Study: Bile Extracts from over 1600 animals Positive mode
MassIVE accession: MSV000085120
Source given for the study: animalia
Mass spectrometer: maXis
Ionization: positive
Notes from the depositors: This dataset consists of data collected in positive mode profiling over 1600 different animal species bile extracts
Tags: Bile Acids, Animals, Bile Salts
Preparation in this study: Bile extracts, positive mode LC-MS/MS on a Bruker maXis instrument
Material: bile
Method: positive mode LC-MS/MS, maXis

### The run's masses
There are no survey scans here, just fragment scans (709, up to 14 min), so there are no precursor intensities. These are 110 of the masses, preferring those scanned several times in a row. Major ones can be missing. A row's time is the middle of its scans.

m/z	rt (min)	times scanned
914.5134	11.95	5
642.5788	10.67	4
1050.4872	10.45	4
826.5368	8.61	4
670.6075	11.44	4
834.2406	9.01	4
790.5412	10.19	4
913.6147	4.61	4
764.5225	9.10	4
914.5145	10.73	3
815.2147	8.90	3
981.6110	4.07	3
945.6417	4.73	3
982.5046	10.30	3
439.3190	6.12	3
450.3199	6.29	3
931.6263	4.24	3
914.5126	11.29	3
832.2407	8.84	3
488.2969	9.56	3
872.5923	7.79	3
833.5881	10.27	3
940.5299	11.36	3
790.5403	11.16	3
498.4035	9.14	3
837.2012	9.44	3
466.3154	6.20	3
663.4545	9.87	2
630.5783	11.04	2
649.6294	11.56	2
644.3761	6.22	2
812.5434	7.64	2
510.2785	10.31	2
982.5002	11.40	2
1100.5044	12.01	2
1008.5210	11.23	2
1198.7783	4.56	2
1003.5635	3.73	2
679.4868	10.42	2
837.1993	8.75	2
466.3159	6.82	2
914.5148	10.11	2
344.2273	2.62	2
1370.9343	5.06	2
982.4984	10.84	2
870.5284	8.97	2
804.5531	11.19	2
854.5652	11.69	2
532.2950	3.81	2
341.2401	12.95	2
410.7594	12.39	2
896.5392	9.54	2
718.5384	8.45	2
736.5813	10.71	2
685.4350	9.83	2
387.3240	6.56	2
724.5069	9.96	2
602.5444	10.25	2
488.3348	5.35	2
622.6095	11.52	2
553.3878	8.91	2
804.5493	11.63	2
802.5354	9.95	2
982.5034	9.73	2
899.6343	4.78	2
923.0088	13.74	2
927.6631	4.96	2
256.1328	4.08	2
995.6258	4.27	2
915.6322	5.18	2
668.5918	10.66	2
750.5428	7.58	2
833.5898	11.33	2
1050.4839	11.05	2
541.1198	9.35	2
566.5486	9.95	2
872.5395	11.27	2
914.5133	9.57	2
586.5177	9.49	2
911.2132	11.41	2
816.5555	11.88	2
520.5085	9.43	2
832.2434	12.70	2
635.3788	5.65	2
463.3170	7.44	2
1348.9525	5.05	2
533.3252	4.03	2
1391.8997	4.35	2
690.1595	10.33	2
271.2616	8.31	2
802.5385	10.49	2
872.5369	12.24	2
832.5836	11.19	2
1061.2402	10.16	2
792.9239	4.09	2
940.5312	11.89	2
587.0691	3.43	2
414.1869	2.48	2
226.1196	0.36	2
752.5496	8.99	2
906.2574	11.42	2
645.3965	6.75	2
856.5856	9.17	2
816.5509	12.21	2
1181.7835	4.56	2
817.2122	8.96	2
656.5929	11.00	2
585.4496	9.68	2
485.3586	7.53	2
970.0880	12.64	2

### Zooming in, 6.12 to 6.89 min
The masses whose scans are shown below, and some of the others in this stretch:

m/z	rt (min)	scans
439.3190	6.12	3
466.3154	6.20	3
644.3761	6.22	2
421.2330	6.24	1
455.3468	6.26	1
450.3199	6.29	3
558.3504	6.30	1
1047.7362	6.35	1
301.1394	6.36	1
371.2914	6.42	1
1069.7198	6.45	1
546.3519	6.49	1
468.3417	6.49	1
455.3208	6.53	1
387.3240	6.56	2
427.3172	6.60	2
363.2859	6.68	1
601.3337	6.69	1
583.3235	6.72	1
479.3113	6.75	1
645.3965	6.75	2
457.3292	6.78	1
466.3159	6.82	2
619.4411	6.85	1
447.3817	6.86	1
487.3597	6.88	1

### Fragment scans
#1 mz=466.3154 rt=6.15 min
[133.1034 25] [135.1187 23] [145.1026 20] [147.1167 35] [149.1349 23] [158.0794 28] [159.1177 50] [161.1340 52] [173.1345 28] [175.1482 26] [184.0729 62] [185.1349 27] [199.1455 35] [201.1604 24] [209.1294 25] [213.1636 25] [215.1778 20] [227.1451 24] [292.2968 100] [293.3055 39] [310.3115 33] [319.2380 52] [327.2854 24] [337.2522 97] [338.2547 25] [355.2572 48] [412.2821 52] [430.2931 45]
Mass differences fit 2 H2O to 430.2931. Small ions: 159.1177 C12H15+, 147.1167 C11H15+.

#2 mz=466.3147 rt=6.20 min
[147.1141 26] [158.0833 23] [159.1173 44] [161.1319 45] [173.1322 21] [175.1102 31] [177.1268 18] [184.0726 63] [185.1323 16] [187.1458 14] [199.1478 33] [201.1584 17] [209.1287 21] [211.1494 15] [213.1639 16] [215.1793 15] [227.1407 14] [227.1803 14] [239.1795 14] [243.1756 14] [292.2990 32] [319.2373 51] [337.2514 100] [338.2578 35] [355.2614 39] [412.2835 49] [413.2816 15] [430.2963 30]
C26H43NO6, [M+H]+: glycohyocholic acid or an isomer (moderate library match). C12(C)CCC(O)CC1C(O)C(O)C1C3CCC(C(C)CCC(=O)NCC(=O)O)C3(C)CCC12.
Peak formulas, by exact mass:
- m/z 159.1173 C12H15+
- m/z 161.1319 C12H17+
- m/z 173.1322 C13H17+
- m/z 177.1268 C12H17O+
- m/z 185.1323 C14H17+
- m/z 199.1478 C15H19+
- m/z 211.1494 C16H19+
- m/z 213.1639 C16H21+
- m/z 215.1793 C16H23+
- m/z 227.1803 C17H23+
- m/z 239.1795 C18H23+
- m/z 337.2514 C24H33O+
- m/z 338.2578 C24H34O+•
- m/z 355.2614 C24H35O2+
- m/z 412.2835 C26H38NO3+
- m/z 430.2963 C26H40NO4+

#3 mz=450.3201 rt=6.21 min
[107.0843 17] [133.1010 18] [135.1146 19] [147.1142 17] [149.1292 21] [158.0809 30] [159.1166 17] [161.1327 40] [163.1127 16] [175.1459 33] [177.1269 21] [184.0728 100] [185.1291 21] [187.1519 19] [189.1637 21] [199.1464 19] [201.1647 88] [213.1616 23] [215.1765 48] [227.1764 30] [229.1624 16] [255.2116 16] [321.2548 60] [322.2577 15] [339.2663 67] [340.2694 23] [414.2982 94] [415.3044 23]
Mass differences fit 2 H2O to 414.2982. Small ions: 163.1127 C11H15O+, 161.1327 C12H17+, 159.1166 C12H15+, 133.1010 C10H13+.

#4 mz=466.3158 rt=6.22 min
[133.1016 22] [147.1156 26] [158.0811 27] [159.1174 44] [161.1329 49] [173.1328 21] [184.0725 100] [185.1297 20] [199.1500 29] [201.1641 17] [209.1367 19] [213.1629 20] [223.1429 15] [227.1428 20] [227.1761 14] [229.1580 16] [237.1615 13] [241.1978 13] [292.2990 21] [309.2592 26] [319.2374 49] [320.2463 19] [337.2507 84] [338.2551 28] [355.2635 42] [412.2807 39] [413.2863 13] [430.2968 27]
Best formula C26H43NO6 as [M+H]+; not identified further.
Peak formulas, by exact mass:
- m/z 133.1016 C10H13+
- m/z 147.1156 C11H15+
- m/z 158.0811 C7H12NO3+
- m/z 159.1174 C12H15+
- m/z 161.1329 C12H17+
- m/z 173.1328 C13H17+
- m/z 201.1641 C15H21+
- m/z 213.1629 C16H21+
- m/z 227.1428 C16H19O+
- m/z 229.1580 C16H21O+
- m/z 292.2990 C20H38N+
- m/z 309.2592 C23H33+
- m/z 337.2507 C24H33O+
- m/z 355.2635 C24H35O2+
- m/z 412.2807 C23H40O6+•
- m/z 430.2968 C26H40NO4+

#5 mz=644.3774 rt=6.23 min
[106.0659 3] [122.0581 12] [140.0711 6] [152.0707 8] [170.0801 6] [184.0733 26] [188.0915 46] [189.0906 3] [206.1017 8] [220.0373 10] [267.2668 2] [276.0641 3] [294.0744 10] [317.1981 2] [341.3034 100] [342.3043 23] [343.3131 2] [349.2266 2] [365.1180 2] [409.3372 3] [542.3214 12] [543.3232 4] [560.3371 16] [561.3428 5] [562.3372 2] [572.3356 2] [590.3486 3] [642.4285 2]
Ion C29H59NO12P+, likely [M+H]+ of C29H58NO12P; structure open. Class: Glycerophospholipids.
Peak formulas, by exact mass:
- m/z 140.0711 C7H10NO2+
- m/z 152.0707 C8H10NO2+
- m/z 170.0801 C8H12NO3+
- m/z 184.0733 C5H15NO4P+
- m/z 188.0915 C8H14NO4+
- m/z 206.1017 C8H16NO5+
- m/z 220.0373 C7H11NO5P+
- m/z 341.3034 C21H41O3+
- m/z 560.3371 C28H51NO8P+
Possible structures for C29H58NO12P [M+H]+ (probability):
- CCCCCCCCCCCCCCCCCC(=O)OCC(O)COP(=O)(O)OCCNCC1(O)OCC(O)C(O)C1O, p=0.32
- CCCCCCCCCCCCCCCCCC(=O)OC(CO)COP(=O)(O)OCCNCC1(O)OCC(O)C(O)C1O, p=0.17
- something else, p=0.51

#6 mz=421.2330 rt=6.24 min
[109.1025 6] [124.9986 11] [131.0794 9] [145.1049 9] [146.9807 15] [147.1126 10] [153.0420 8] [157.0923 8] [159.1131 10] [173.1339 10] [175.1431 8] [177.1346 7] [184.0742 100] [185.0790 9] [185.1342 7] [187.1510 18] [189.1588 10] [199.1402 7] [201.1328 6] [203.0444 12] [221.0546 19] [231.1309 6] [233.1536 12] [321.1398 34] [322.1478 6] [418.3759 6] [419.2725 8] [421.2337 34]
Not annotated.

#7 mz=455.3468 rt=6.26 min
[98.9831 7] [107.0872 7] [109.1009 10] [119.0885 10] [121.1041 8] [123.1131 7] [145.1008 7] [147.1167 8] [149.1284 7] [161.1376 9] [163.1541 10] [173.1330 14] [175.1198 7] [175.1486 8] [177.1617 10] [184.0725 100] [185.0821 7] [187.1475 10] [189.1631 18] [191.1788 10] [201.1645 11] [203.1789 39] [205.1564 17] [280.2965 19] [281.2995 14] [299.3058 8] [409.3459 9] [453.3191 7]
Small ions: 173.1330 C13H17+, 163.1541 C6H19N4O+, 147.1167 C11H15+, 145.1008 C11H13+, 109.1009 C8H13+.

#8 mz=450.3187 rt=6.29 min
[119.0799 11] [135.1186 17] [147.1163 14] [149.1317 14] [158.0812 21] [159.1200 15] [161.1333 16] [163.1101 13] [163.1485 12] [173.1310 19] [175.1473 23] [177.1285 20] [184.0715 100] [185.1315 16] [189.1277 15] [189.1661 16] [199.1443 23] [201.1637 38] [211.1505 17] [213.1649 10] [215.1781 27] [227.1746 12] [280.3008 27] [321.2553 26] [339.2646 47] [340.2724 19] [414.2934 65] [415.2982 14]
Small ions: 163.1485 C12H19+, 161.1333 C12H17+.

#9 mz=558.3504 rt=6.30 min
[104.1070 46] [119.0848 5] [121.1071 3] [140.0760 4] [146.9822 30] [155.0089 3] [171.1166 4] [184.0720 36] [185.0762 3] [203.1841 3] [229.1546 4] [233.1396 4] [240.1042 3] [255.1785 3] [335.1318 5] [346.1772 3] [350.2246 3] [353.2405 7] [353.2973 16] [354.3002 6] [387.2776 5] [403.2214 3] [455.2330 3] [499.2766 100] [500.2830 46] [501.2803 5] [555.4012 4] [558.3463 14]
A weak lead: LPC 19:1, C27H54NO7P, [M+Na]+.
Peak formulas, by exact mass:
- m/z 104.1070 C5H14NO+
- m/z 119.0848 C9H11+
- m/z 146.9822 C2H5NaO4P+
- m/z 499.2766 C24H45NaO7P+

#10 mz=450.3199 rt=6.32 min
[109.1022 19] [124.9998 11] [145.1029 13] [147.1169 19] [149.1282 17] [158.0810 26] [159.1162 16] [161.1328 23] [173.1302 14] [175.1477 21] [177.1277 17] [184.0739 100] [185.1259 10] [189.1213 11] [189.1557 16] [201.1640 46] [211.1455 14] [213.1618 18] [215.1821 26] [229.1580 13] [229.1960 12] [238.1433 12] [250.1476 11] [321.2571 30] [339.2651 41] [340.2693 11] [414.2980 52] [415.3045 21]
Level 4: C26H43NO5 | [M+H]+.
Peak formulas, by exact mass:
- m/z 109.1022 C8H13+
- m/z 147.1169 C11H15+
- m/z 158.0810 C7H12NO3+
- m/z 159.1162 C12H15+
- m/z 161.1328 C12H17+
- m/z 175.1477 C13H19+
- m/z 177.1277 C12H17O+
- m/z 201.1640 C15H21+
- m/z 229.1580 C16H21O+
- m/z 229.1960 C17H25+
- m/z 238.1433 C13H20NO3+
- m/z 321.2571 C24H33+
- m/z 414.2980 C26H40NO3+

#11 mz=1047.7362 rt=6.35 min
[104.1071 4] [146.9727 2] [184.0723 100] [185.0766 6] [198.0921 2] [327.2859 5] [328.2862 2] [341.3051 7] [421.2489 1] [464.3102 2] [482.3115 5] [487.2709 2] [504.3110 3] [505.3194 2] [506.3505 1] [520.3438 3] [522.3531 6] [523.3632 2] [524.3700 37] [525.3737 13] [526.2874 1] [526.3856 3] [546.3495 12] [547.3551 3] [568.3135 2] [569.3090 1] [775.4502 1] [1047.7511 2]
Tentative composition C52H109N2O14P2+. Class: Glycerophospholipids.
Peak formulas, by exact mass:
- m/z 104.1071 C5H14NO+
- m/z 184.0723 C5H15NO4P+
- m/z 341.3051 C21H41O3+

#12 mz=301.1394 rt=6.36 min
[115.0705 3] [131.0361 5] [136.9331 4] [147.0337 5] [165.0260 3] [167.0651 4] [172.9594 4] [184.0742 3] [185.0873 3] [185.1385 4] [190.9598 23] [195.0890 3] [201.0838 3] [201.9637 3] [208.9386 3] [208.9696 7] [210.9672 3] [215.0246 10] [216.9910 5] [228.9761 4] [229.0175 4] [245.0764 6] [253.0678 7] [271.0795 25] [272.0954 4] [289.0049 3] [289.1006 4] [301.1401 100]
Tentative composition C16H22NaO4+. A better scan would help confirm this.

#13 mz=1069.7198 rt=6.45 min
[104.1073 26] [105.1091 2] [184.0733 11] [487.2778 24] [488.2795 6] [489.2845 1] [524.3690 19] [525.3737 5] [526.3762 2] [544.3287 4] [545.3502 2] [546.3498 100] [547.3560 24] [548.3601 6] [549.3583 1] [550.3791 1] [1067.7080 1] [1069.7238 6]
Composition C52H108N2NaO14P2+; not identified further. Much of the strong signal is not assigned to this ion.

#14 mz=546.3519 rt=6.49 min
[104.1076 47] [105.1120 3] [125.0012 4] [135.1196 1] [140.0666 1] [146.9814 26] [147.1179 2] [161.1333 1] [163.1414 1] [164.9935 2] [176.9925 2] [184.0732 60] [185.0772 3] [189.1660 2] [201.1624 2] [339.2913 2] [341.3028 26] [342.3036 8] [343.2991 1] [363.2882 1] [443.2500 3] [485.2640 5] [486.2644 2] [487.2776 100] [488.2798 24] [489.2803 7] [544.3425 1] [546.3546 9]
Tentative: LPC 18:0 (C26H54NO7P, [M+Na]+). The spectrum gives chain length, not branching or attachment site. (lysophosphatidylcholine).
Peak formulas, by exact mass:
- m/z 104.1076 C5H14NO+
- m/z 146.9814 C2H5NaO4P+
- m/z 176.9925 C3H7NaO5P+
- m/z 341.3028 C21H41O3+
- m/z 443.2500 C21H41NaO6P+
- m/z 487.2776 C23H45NaO7P+
- m/z 546.3546 C26H54NNaO7P+ precursor

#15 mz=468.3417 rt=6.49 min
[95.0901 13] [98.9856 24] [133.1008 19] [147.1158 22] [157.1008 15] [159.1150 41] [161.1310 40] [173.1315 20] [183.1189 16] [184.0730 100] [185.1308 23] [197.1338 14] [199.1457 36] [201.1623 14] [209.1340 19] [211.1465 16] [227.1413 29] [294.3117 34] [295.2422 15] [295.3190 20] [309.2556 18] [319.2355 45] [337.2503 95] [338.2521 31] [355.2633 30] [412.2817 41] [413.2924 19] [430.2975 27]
A weak lead: LPE O-18:0, C23H50NO6P, [M+H]+. A better scan would help confirm this.
Peak formulas, by exact mass:
- m/z 133.1008 C10H13+
- m/z 147.1158 C11H15+
- m/z 157.1008 C12H13+
- m/z 173.1315 C13H17+
- m/z 184.0730 C5H15NO4P+
- m/z 197.1338 C15H17+
- m/z 201.1623 C15H21+
- m/z 209.1340 C16H17+
- m/z 211.1465 C9H24O3P+
- m/z 227.1413 C9H24O4P+
- m/z 309.2556 C16H38O3P+
- m/z 337.2503 C17H38O4P+
- m/z 412.2817 C19H43NO6P+

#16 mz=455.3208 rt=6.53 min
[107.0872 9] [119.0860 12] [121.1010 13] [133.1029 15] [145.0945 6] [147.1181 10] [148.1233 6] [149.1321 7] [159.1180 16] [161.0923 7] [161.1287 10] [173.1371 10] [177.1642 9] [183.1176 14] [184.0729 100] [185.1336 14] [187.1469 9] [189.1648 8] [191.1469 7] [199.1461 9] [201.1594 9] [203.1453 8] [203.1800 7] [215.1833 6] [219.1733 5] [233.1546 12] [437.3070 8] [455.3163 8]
Small ions: 159.1180 C12H15+, 149.1321 C11H17+, 121.1010 C9H13+, 119.0860 C9H11+.

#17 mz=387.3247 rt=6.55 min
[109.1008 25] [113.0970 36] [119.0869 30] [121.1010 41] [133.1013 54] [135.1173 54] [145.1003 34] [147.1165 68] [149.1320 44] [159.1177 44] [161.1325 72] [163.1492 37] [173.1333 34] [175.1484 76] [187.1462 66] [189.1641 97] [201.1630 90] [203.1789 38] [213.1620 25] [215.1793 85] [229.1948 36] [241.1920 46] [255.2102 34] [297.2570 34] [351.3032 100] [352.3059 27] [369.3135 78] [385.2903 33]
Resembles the [M+H-H2O]+ spectrum of a known compound (CC(CCC(O)C(C)C(=O)O)C1CCC2C3C(O)CC4CC(O)CCC4(C)C3CCC12C, m/z 433.3312); the precursor differs by -CH2O2. (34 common, 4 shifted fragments) Ion formula C26H43O2+. Treat the relationship as a lead only.
Peak formulas, by exact mass:
- m/z 109.1008 C8H13+
- m/z 121.1010 C9H13+
- m/z 133.1013 C10H13+
- m/z 135.1173 C10H15+
- m/z 145.1003 C11H13+
- m/z 147.1165 C11H15+
- m/z 149.1320 C11H17+
- m/z 159.1177 C12H15+
- m/z 161.1325 C12H17+
- m/z 163.1492 C12H19+
- m/z 173.1333 C13H17+
- m/z 175.1484 C13H19+
- m/z 189.1641 C14H21+
- m/z 201.1630 C15H21+
- m/z 203.1789 C15H23+
- m/z 215.1793 C16H23+
- m/z 229.1948 C17H25+
- m/z 255.2102 C19H27+
- m/z 351.3032 C26H39+
- m/z 369.3135 C26H41O+

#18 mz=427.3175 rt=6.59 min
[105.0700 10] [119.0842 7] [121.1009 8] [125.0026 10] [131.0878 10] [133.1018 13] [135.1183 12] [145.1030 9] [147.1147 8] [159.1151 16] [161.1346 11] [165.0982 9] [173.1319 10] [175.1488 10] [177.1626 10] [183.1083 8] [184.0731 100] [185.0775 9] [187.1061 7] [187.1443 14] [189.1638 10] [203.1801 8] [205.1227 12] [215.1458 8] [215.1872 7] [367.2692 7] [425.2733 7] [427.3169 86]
Small ions: 133.1018 C10H13+, 121.1009 C9H13+, 105.0700 C8H9+.

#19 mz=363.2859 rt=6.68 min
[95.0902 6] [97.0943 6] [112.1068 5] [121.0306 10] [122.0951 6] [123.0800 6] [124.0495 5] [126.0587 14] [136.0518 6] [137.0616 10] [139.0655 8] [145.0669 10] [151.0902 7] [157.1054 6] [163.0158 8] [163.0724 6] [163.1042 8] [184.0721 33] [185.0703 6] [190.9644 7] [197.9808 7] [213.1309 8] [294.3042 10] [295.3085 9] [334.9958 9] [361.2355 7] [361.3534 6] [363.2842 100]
Unassigned.

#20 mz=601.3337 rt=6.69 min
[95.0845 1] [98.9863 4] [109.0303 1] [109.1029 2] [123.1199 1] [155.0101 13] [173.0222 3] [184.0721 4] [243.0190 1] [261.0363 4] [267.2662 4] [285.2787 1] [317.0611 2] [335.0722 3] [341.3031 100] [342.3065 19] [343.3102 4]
Probably LPI 18:0, C27H53O12P, as [M+H]+.
Peak formulas, by exact mass:
- m/z 155.0101 C3H8O5P+
- m/z 341.3031 C21H41O3+

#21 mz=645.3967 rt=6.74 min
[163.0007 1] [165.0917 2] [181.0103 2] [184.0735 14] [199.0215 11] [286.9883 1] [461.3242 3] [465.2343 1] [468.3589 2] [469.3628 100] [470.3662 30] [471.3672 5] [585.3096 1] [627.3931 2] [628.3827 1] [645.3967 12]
Ion C35H58NaO9+, likely [M+Na]+ of C35H58O9; structure open.
Peak formulas, by exact mass:
- m/z 199.0215 C6H8NaO6+
- m/z 469.3628 C29H50NaO3+
- m/z 645.3967 C35H58NaO9+ precursor

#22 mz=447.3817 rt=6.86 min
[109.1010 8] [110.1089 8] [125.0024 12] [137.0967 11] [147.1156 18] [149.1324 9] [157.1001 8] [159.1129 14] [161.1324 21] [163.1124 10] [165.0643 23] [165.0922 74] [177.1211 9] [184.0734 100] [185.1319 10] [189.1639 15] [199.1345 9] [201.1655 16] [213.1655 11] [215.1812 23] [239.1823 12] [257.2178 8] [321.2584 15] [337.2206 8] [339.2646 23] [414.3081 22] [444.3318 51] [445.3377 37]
Small ions: 165.0922 C10H13O2+, 163.1124 C11H15O+, 161.1324 C12H17+, 149.1324 C11H17+, 137.0967 C9H13O+, 109.1010 C8H13+.

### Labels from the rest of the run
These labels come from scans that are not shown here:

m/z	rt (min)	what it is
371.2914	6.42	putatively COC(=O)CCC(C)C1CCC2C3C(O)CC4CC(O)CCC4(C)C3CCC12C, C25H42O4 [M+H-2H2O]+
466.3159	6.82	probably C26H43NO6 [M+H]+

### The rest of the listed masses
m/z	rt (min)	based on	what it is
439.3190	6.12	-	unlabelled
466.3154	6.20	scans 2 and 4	tentatively glycohyocholic acid or an isomer, C26H43NO6 [M+H]+
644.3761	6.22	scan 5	probably C29H58NO12P [M+H]+
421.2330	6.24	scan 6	unlabelled
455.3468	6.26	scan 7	unlabelled
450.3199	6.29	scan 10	probably C26H43NO5 [M+H]+
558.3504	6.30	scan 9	tentatively LPC 19:1, C27H54NO7P [M+Na]+
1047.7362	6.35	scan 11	tentatively C52H109N2O14P2+
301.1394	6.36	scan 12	tentatively C16H22NaO4+
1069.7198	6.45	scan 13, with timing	probably [2M+Na]+ of the molecule that gives 546.3519 (tentatively LPC 18:0 or an isomer)
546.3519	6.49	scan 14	tentatively LPC 18:0 or an isomer, C26H54NO7P [M+Na]+
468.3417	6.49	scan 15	tentatively LPE O-18:0, C23H50NO6P [M+H]+
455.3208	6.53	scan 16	unlabelled
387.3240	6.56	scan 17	C26H43O2+
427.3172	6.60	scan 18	unlabelled
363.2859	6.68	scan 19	unlabelled
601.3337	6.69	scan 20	likely LPI 18:0, C27H53O12P [M+H]+
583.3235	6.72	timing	probably [M+H-H2O]+ of the molecule that gives 601.3337 (likely LPI 18:0)
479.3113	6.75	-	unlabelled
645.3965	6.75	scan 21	probably C35H58O9 [M+Na]+
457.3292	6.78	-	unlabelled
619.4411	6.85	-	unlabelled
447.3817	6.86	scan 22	unlabelled
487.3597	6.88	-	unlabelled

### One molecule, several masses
- At 6.49 min, 2 masses probably come from one molecule, tentatively LPC 18:0 or an isomer (C26H54NO7P): 546.3519 [M+Na]+ and 1069.7198 [2M+Na]+.
- At 6.69 min, 2 masses probably come from one molecule, likely LPI 18:0 (C27H53O12P): 601.3337 [M+H]+ and 583.3235 [M+H-H2O]+.